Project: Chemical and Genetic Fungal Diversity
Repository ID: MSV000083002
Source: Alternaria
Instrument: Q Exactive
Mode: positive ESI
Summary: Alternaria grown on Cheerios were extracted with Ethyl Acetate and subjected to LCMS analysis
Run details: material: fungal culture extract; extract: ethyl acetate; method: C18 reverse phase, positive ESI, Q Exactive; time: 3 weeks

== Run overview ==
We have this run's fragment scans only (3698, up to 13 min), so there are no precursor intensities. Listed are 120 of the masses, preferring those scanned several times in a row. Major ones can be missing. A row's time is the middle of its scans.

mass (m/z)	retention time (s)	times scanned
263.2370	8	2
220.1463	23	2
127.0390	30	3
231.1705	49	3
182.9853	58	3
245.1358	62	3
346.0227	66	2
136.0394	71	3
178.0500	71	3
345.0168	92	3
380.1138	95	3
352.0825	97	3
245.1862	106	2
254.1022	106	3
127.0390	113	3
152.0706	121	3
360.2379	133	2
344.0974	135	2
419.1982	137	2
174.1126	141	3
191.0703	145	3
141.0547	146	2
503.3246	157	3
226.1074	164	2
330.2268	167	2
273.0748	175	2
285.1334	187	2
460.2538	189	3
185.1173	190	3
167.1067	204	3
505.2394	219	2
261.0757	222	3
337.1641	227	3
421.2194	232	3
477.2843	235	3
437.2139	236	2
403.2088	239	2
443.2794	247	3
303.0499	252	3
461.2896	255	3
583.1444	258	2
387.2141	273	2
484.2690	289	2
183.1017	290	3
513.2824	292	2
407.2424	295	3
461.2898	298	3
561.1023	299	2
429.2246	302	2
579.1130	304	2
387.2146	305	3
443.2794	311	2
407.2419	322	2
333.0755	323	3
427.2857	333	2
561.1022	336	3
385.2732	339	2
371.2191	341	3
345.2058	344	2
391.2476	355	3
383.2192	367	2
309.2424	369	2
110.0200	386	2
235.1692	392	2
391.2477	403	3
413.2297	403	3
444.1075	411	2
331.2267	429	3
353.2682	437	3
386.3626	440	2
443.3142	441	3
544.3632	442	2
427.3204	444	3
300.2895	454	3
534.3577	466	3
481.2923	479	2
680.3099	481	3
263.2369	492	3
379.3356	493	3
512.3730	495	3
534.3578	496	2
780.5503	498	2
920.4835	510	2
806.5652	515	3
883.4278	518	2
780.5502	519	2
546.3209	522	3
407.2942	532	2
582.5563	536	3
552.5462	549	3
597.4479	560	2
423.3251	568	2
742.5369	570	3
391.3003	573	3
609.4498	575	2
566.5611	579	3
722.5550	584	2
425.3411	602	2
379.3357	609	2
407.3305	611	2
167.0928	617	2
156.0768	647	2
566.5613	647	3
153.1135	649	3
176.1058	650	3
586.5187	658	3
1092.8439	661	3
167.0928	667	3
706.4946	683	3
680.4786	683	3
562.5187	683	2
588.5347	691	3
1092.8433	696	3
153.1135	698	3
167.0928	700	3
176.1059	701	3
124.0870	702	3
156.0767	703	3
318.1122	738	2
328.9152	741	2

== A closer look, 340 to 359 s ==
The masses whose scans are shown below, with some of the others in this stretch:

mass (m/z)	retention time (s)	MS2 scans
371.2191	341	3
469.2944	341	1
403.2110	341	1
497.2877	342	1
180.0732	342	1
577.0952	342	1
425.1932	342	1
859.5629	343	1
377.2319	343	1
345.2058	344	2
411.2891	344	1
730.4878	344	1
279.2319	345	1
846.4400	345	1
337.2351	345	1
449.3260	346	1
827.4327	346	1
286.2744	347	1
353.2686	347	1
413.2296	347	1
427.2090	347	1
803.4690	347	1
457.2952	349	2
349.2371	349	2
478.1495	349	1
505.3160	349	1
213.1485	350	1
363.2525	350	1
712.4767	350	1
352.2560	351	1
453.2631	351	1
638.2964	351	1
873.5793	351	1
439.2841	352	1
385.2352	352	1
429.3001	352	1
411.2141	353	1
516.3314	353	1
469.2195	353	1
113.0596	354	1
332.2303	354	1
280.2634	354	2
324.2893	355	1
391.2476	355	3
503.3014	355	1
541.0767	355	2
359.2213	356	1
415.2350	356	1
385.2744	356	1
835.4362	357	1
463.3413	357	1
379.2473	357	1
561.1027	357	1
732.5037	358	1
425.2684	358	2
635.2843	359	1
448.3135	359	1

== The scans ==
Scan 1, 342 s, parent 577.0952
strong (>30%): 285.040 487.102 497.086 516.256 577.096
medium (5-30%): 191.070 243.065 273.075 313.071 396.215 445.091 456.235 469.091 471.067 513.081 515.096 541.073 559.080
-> Ion formula probably C29H21O13+. This scan alone may not settle the call.
Fragment ions: 191.070 = C11H11O3+; 243.065 = C14H11O4+; 273.075 = C15H13O5+; 285.040 = C15H9O6+; 313.071 = C17H13O6+; 445.091 = C25H17O8+; 469.091 = C27H17O8+; 487.102 = C27H19O9+ (C2H2O4 lost); 497.086 = C28H17O9+ (CH4O4 lost); 513.081 = C28H17O10+ (CH2O2 + H2O lost); 515.096 = C28H19O10+ (CH2O3 lost); 577.096 = C29H21O13+ precursor

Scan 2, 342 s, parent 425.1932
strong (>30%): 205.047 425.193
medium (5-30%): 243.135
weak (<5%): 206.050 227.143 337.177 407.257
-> Likely formula C23H30O6 ([M+Na]+, ion C23H30NaO6+).
Fragment ions: 205.047 = C9H10NaO4+; 243.135 = C14H20NaO2+; 337.177 = C20H26NaO3+ (C3H4O3 lost); 425.193 = C23H30NaO6+ precursor

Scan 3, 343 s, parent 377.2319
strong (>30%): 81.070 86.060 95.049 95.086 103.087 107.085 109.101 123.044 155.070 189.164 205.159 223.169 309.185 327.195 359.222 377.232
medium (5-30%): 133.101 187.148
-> Likely formula C22H32O5 ([M+H]+, ion C22H33O5+). Likely class: Prenol lipids.
Fragment ions: 81.070 = C6H9+; 95.049 = C6H7O+; 95.086 = C7H11+; 107.085 = C8H11+; 109.101 = C8H13+; 123.044 = C7H7O2+; 133.101 = C10H13+; 155.070 = C8H11O3+; 187.148 = C14H19+; 189.164 = C14H21+; 205.159 = C14H21O+; 223.169 = C14H23O2+; 309.185 = C21H25O2+; 327.195 = C21H27O3+; 359.222 = C22H31O4+ (H2O lost); 377.232 = C22H33O5+ precursor

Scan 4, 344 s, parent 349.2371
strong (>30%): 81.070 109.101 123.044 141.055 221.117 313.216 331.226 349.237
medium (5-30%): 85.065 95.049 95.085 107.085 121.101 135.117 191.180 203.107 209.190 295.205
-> The ion is C21H33O4+.
Fragment ions: 81.070 = C6H9+; 85.065 = C5H9O+; 95.049 = C6H7O+; 95.085 = C7H11+; 107.085 = C8H11+; 109.101 = C8H13+; 123.044 = C7H7O2+; 135.117 = C10H15+; 141.055 = C7H9O3+; 191.180 = C14H23+; 203.107 = C13H15O2+; 209.190 = C14H25O+; 221.117 = C13H17O3+; 295.205 = C21H27O+ (3 H2O lost); 313.216 = C21H29O2+ (2 H2O lost); 331.226 = C21H31O3+ (H2O lost); 349.237 = C21H33O4+ precursor

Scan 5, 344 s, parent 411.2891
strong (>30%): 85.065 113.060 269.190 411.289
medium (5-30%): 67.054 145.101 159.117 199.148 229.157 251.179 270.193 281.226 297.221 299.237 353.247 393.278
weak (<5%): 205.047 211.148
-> The ion is C27H39O3+.
Fragment ions: 67.054 = C5H7+; 85.065 = C5H9O+; 113.060 = C6H9O2+; 145.101 = C11H13+; 159.117 = C12H15+; 199.148 = C15H19+; 211.148 = C16H19+; 251.179 = C19H23+; 269.190 = C19H25O+; 281.226 = C21H29+; 297.221 = C21H29O+; 299.237 = C21H31O+; 353.247 = C24H33O2+ (C3H6O lost); 393.278 = C27H37O2+ (H2O lost); 411.289 = C27H39O3+ precursor

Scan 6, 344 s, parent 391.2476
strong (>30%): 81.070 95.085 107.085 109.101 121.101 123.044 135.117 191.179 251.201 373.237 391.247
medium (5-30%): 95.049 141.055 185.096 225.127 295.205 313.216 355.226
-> The ion is C23H35O5+.
Fragment ions: 81.070 = C6H9+; 95.049 = C6H7O+; 95.085 = C7H11+; 107.085 = C8H11+; 109.101 = C8H13+; 123.044 = C7H7O2+; 135.117 = C10H15+; 141.055 = C7H9O3+; 185.096 = C13H13O+; 191.179 = C14H23+; 251.201 = C16H27O2+; 295.205 = C21H27O+; 313.216 = C21H29O2+ (C2H6O3 lost); 355.226 = C23H31O3+ (2 H2O lost); 373.237 = C23H33O4+ (H2O lost); 391.247 = C23H35O5+ precursor

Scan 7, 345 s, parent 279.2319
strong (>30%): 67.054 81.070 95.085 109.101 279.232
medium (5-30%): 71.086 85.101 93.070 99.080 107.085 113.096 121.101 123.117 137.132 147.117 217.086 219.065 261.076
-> The ion is C18H31O2+.
Fragment ions: 67.054 = C5H7+; 71.086 = C5H11+; 81.070 = C6H9+; 85.101 = C6H13+; 93.070 = C7H9+; 95.085 = C7H11+; 99.080 = C6H11O+; 107.085 = C8H11+; 109.101 = C8H13+; 113.096 = C7H13O+; 123.117 = C9H15+; 137.132 = C10H17+; 147.117 = C11H15+; 279.232 = C18H31O2+ precursor

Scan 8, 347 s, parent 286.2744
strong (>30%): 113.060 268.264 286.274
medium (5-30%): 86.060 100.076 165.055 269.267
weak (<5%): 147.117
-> Likely formula C17H35NO2 ([M+H]+, ion C17H36NO2+).
Fragment ions: 86.060 = C4H8NO+; 100.076 = C5H10NO+; 113.060 = C6H9O2+; 147.117 = C11H15+; 268.264 = C17H34NO+ (H2O lost); 286.274 = C17H36NO2+ precursor

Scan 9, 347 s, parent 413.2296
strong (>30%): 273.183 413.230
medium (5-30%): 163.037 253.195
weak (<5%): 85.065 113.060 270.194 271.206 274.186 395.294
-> Likely formula C23H34O5 ([M+Na]+, ion C23H34NaO5+).
Ranked candidates for C23H34O5 [M+Na]+: Tricycloalternarene D, CC(=O)COC(C)CCCC(C)C1=CCC2(C)OC3=C(CC12)C(=O)C(O)CC3 (42%); CC(=O)OCC(C)CCCC(C)C1=CCC2(C)OC3=C(CC12)C(=O)C(O)CC3 (10%); none of these (48%)
Fragment ions: 85.065 = C5H9O+; 113.060 = C6H9O2+; 163.037 = C7H8NaO3+; 253.195 = C19H25+; 271.206 = C19H27O+; 273.183 = C16H26NaO2+; 413.230 = C23H34NaO5+ precursor

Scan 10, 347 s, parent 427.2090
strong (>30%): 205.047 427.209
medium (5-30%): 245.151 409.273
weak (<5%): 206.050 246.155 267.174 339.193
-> Likely formula C23H32O6 ([M+Na]+, ion C23H32NaO6+).
Fragment ions: 205.047 = C9H10NaO4+; 245.151 = C14H22NaO2+; 267.174 = C19H23O+; 339.193 = C20H28NaO3+ (C3H4O3 lost); 427.209 = C23H32NaO6+ precursor

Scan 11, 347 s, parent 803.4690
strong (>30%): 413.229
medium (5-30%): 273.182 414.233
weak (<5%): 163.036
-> Appears at about the same time as scan 9, and the two masses fit one molecule, C23H34O5, as [M+Na]+ there and [2M+Na]+ here. So this ion is probably C46H68NaO10+.
Fragment ions: 273.182 = C16H26NaO2+; 413.229 = C23H34NaO5+

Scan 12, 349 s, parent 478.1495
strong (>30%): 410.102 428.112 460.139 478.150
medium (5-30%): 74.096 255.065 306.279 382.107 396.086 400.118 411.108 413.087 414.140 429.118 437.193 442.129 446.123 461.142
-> The ion is C26H24NO8+.
Fragment ions: 74.096 = C4H12N+; 255.065 = C15H11O4+; 382.107 = C24H16NO4+; 396.086 = C24H14NO5+; 400.118 = C24H18NO5+ (C2H6O3 lost); 410.102 = C25H16NO5+; 428.112 = C25H18NO6+; 442.129 = C26H20NO6+ (2 H2O lost); 446.123 = C25H20NO7+ (CH4O lost); 460.139 = C26H22NO7+ (H2O lost); 478.150 = C26H24NO8+ precursor

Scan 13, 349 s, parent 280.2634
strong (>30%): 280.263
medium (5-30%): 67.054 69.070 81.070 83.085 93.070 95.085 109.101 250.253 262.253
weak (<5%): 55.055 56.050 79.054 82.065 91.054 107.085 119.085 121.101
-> The ion is C18H34NO+.
Fragment ions: 55.055 = C4H7+; 56.050 = C3H6N+; 67.054 = C5H7+; 69.070 = C5H9+; 79.054 = C6H7+; 81.070 = C6H9+; 82.065 = C5H8N+; 83.085 = C6H11+; 91.054 = C7H7+; 93.070 = C7H9+; 95.085 = C7H11+; 107.085 = C8H11+; 109.101 = C8H13+; 119.085 = C9H11+; 250.253 = C17H32N+ (CH2O lost); 262.253 = C18H32N+ (H2O lost); 280.263 = C18H34NO+ precursor

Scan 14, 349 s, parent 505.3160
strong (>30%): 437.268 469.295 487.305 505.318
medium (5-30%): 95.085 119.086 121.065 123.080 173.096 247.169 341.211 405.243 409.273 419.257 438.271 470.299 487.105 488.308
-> The ion is C29H45O7+.
Fragment ions: 95.085 = C7H11+; 119.086 = C9H11+; 121.065 = C8H9O+; 123.080 = C8H11O+; 173.096 = C12H13O+; 247.169 = C16H23O2+; 341.211 = C22H29O3+; 405.243 = C27H33O3+; 409.273 = C27H37O3+; 419.257 = C28H35O3+; 437.268 = C28H37O4+; 469.295 = C29H41O5+ (2 H2O lost); 487.305 = C29H43O6+ (H2O lost); 505.318 = C29H45O7+ precursor

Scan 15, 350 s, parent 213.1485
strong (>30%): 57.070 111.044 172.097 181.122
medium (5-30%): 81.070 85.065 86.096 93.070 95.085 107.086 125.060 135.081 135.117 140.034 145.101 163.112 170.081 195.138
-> Likely formula C12H20O3 ([M+H]+, ion C12H21O3+).
Fragment ions: 57.070 = C4H9+; 81.070 = C6H9+; 85.065 = C5H9O+; 93.070 = C7H9+; 95.085 = C7H11+; 107.086 = C8H11+; 111.044 = C6H7O2+; 125.060 = C7H9O2+ (C5H12O lost); 135.081 = C9H11O+; 135.117 = C10H15+ (C2H6O3 lost); 145.101 = C11H13+; 163.112 = C11H15O+; 181.122 = C11H17O2+ (CH4O lost); 195.138 = C12H19O2+ (H2O lost)

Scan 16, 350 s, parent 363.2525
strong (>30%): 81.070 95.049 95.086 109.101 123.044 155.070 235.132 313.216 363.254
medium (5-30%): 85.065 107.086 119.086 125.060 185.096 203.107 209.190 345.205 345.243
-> The ion is C22H35O4+.
Fragment ions: 81.070 = C6H9+; 85.065 = C5H9O+; 95.049 = C6H7O+; 95.086 = C7H11+; 107.086 = C8H11+; 109.101 = C8H13+; 119.086 = C9H11+; 123.044 = C7H7O2+; 125.060 = C7H9O2+; 155.070 = C8H11O3+; 185.096 = C13H13O+; 203.107 = C13H15O2+; 209.190 = C14H25O+; 235.132 = C14H19O3+; 313.216 = C21H29O2+; 345.243 = C22H33O3+ (H2O lost); 363.254 = C22H35O4+ precursor

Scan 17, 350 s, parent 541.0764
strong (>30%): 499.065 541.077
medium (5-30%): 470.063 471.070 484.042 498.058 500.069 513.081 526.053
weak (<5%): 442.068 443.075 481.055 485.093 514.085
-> Likely formula C29H16O11 ([M+H]+, ion C29H17O11+).
Fragment ions: 443.075 = C25H15O8+ (C4H2O3 lost); 470.063 = C26H14O9+•; 471.070 = C26H15O9+ (C3H2O2 lost); 498.058 = C27H14O10+•; 499.065 = C27H15O10+ (C2H2O lost); 513.081 = C28H17O10+ (CO lost); 541.077 = C29H17O11+ precursor

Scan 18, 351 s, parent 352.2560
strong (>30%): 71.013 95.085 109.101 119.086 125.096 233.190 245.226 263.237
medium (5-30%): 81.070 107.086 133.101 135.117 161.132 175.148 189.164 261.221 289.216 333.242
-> By mass alone: 135.117 C10H15+, 133.101 C10H13+, 125.096 C8H13O+, 119.086 C9H11+, 109.101 C8H13+, 107.086 C8H11+, 95.085 C7H11+, 81.070 C6H9+, 71.013 C3H3O2+.

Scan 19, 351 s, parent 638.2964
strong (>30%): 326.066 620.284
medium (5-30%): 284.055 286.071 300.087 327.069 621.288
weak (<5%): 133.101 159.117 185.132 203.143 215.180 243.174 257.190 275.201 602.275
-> Likely formula C35H43NO10 ([M+H]+, ion C35H44NO10+).
Fragment ions: 203.143 = C14H19O+; 215.180 = C16H23+; 257.190 = C18H25O+; 284.055 = C15H10NO5+; 286.071 = C15H12NO5+; 300.087 = C16H14NO5+; 326.066 = C17H12NO6+; 602.275 = C35H40NO8+ (2 H2O lost); 620.284 = C35H42NO9+ (H2O lost)

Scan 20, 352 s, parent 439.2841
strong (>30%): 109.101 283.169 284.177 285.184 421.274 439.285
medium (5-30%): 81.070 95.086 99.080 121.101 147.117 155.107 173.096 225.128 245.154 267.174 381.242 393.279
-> The ion is C28H39O4+.
Fragment ions: 81.070 = C6H9+; 95.086 = C7H11+; 99.080 = C6H11O+; 109.101 = C8H13+; 147.117 = C11H15+; 155.107 = C9H15O2+; 173.096 = C12H13O+; 225.128 = C16H17O+; 245.154 = C16H21O2+; 267.174 = C19H23O+; 283.169 = C19H23O2+; 284.177 = C19H24O2+•; 285.184 = C19H25O2+; 381.242 = C25H33O3+ (C3H6O lost); 393.279 = C27H37O2+ (CH2O2 lost); 421.274 = C28H37O3+ (H2O lost); 439.285 = C28H39O4+ precursor

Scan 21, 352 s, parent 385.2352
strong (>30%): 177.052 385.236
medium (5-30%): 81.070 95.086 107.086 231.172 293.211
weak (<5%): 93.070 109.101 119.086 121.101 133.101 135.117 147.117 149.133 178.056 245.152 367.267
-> Likely formula C22H34O4 ([M+Na]+, ion C22H34NaO4+). Likely class: Prenol lipids.
Fragment ions: 81.070 = C6H9+; 93.070 = C7H9+; 95.086 = C7H11+; 107.086 = C8H11+; 109.101 = C8H13+; 119.086 = C9H11+; 133.101 = C10H13+; 135.117 = C10H15+; 147.117 = C11H15+; 149.133 = C11H17+; 177.052 = C8H10NaO3+; 231.172 = C14H24NaO+; 245.152 = C14H22NaO2+; 293.211 = C18H29O3+ (C4H5NaO lost); 385.236 = C22H34NaO4+ precursor

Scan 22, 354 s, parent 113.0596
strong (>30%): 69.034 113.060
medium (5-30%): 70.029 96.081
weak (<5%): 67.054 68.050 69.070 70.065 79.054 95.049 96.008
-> Tentatively (Hydroxyethyl)methacrylate, C=C(C)C(=O)OCCO (C6H10O3, [M+H-H2O]+).
Ranked candidates for C6H10O3 [M+H-H2O]+: (Hydroxyethyl)methacrylate, C=C(C)C(=O)OCCO (67%); none of these (33%)
Fragment ions: 67.054 = C5H7+ (CH2O2 lost); 69.034 = C4H5O+ (C2H4O lost); 69.070 = C5H9+ (CO2 lost); 113.060 = C6H9O2+ precursor

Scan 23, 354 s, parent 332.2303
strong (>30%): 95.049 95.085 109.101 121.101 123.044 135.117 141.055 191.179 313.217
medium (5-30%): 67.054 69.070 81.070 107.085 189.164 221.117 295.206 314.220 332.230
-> Ion formula probably C21H31O3+. What was isolated is the M+1 isotope of that ion.

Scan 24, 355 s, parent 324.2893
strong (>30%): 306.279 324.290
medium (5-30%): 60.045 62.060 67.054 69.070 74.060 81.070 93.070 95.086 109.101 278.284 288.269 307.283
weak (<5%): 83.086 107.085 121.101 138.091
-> The ion is C20H38NO2+.
Fragment ions: 60.045 = C2H6NO+; 62.060 = C2H8NO+; 67.054 = C5H7+; 69.070 = C5H9+; 74.060 = C3H8NO+; 81.070 = C6H9+; 83.086 = C6H11+; 93.070 = C7H9+; 95.086 = C7H11+; 107.085 = C8H11+; 109.101 = C8H13+; 138.091 = C8H12NO+; 278.284 = C19H36N+ (CH2O2 lost); 288.269 = C20H34N+ (2 H2O lost); 306.279 = C20H36NO+ (H2O lost); 324.290 = C20H38NO2+ precursor

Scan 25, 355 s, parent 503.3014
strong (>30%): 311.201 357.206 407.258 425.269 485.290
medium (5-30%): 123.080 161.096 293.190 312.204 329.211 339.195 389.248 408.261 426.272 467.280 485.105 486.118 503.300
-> The ion is C29H43O7+.
Fragment ions: 123.080 = C8H11O+; 161.096 = C11H13O+; 293.190 = C21H25O+; 311.201 = C21H27O2+; 329.211 = C21H29O3+; 339.195 = C22H27O3+; 357.206 = C22H29O4+; 389.248 = C27H33O2+; 407.258 = C27H35O3+; 425.269 = C27H37O4+ (C2H6O3 lost); 467.280 = C29H39O5+ (2 H2O lost); 485.290 = C29H41O6+ (H2O lost); 503.300 = C29H43O7+ precursor

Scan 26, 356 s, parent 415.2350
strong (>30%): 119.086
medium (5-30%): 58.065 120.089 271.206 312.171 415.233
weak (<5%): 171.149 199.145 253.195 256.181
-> Tentatively Tentoxin, CC(C)CC1NC(=O)C(C)N(C)C(=O)CNC(=O)C(=Cc2ccccc2)N(C)C1=O or a related isomer (C22H30N4O4, [M+H]+).
Fragment ions: 58.065 = C3H8N+; 119.086 = C9H11+; 171.149 = C9H19N2O+; 256.181 = C16H22N3+; 271.206 = C19H27O+; 312.171 = C18H22N3O2+; 415.233 = C22H31N4O4+ precursor

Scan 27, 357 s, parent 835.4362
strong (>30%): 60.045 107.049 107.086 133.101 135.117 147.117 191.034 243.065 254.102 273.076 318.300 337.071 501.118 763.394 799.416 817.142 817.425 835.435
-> Losses from the precursor: H2O to 817.425, 2 H2O to 799.416. By mass alone: 147.117 C11H15+, 135.117 C10H15+, 133.101 C10H13+, 107.086 C8H11+, 107.049 C7H7O+, 60.045 C2H6NO+.

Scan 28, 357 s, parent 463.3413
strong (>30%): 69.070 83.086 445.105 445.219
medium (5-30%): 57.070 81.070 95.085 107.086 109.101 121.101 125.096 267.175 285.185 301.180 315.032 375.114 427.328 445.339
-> Ion formula probably C28H47O5+. Another ion of the same compound would help confirm this.
Fragment ions: 57.070 = C4H9+; 69.070 = C5H9+; 81.070 = C6H9+; 83.086 = C6H11+; 95.085 = C7H11+; 107.086 = C8H11+; 109.101 = C8H13+; 125.096 = C8H13O+

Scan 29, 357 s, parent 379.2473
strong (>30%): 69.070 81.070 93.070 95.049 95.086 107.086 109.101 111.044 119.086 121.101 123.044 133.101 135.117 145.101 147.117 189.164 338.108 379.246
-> Likely formula C22H34O5 ([M+H]+, ion C22H35O5+). Likely class: Prenol lipids.
Fragment ions: 69.070 = C5H9+; 81.070 = C6H9+; 93.070 = C7H9+; 95.049 = C6H7O+; 95.086 = C7H11+; 107.086 = C8H11+; 109.101 = C8H13+; 111.044 = C6H7O2+; 119.086 = C9H11+; 123.044 = C7H7O2+; 133.101 = C10H13+; 135.117 = C10H15+; 145.101 = C11H13+; 147.117 = C11H15+; 189.164 = C14H21+; 379.246 = C22H35O5+ precursor

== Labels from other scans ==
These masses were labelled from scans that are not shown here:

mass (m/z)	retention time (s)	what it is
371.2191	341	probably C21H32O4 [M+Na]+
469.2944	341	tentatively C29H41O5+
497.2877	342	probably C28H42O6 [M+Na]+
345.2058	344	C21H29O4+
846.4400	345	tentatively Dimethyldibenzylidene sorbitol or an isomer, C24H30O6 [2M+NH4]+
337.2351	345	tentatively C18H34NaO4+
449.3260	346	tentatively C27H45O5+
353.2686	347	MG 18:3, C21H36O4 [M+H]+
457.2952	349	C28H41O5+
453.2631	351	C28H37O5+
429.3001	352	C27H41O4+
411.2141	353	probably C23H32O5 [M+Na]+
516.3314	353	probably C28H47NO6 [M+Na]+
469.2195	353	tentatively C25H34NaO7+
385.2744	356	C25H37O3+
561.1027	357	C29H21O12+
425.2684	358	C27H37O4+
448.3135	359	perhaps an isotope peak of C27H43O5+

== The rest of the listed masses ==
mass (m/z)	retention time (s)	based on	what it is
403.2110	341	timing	probably [M+H]+ of the molecule that gives 425.1932 (C23H30O6)
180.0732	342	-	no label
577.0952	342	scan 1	tentatively C29H21O13+
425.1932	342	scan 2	probably C23H30O6 [M+Na]+
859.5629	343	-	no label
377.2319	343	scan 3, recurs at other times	probably C22H32O5 [M+H]+ (perhaps background, or a peak's tail)
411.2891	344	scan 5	C27H39O3+
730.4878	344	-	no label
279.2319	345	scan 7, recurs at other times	C18H31O2+ (perhaps background, or a peak's tail)
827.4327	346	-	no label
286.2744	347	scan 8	probably C17H35NO2 [M+H]+
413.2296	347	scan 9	probably C23H34O5 [M+Na]+
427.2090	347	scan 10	probably C23H32O6 [M+Na]+
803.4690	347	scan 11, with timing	probably [2M+Na]+ of the molecule that gives 413.2296 (C23H34O5)
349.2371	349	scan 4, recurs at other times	C21H33O4+ (perhaps background, or a peak's tail)
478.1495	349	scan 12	C26H24NO8+
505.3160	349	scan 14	C29H45O7+
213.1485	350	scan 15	probably C12H20O3 [M+H]+
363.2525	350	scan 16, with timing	probably [M+H]+ of the molecule that gives 385.2352 (C22H34O4)
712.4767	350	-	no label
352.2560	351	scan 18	no label
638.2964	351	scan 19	probably C35H43NO10 [M+H]+
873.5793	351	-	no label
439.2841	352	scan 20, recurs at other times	C28H39O4+ (perhaps background, or a peak's tail)
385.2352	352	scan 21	probably C22H34O4 [M+Na]+
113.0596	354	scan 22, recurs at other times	tentatively (Hydroxyethyl)methacrylate, C6H10O3 [M+H-H2O]+, usually a lab contaminant (perhaps background, or a peak's tail)
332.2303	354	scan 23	perhaps an isotope peak of C21H31O3+
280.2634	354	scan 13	C18H34NO+
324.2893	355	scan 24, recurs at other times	C20H38NO2+ (perhaps background, or a peak's tail)
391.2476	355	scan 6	C23H35O5+
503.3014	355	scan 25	C29H43O7+
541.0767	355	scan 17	probably C29H16O11 [M+H]+
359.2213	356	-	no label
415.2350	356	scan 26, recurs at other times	tentatively Tentoxin or an isomer, C22H30N4O4 [M+H]+ (perhaps background, or a peak's tail)
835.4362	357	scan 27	no label
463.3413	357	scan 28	tentatively C28H47O5+
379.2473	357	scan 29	probably C22H34O5 [M+H]+
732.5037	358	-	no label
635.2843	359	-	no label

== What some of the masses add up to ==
- At 342 s, 2 masses probably come from one molecule, C23H30O6: 425.1932 [M+Na]+ and 403.2110 [M+H]+.
- At 347 s, 2 masses probably come from one molecule, C23H34O5: 413.2296 [M+Na]+ and 803.4690 [2M+Na]+.
- At 352 s, 2 masses probably come from one molecule, C22H34O4: 385.2352 [M+Na]+ and 363.2525 [M+H]+.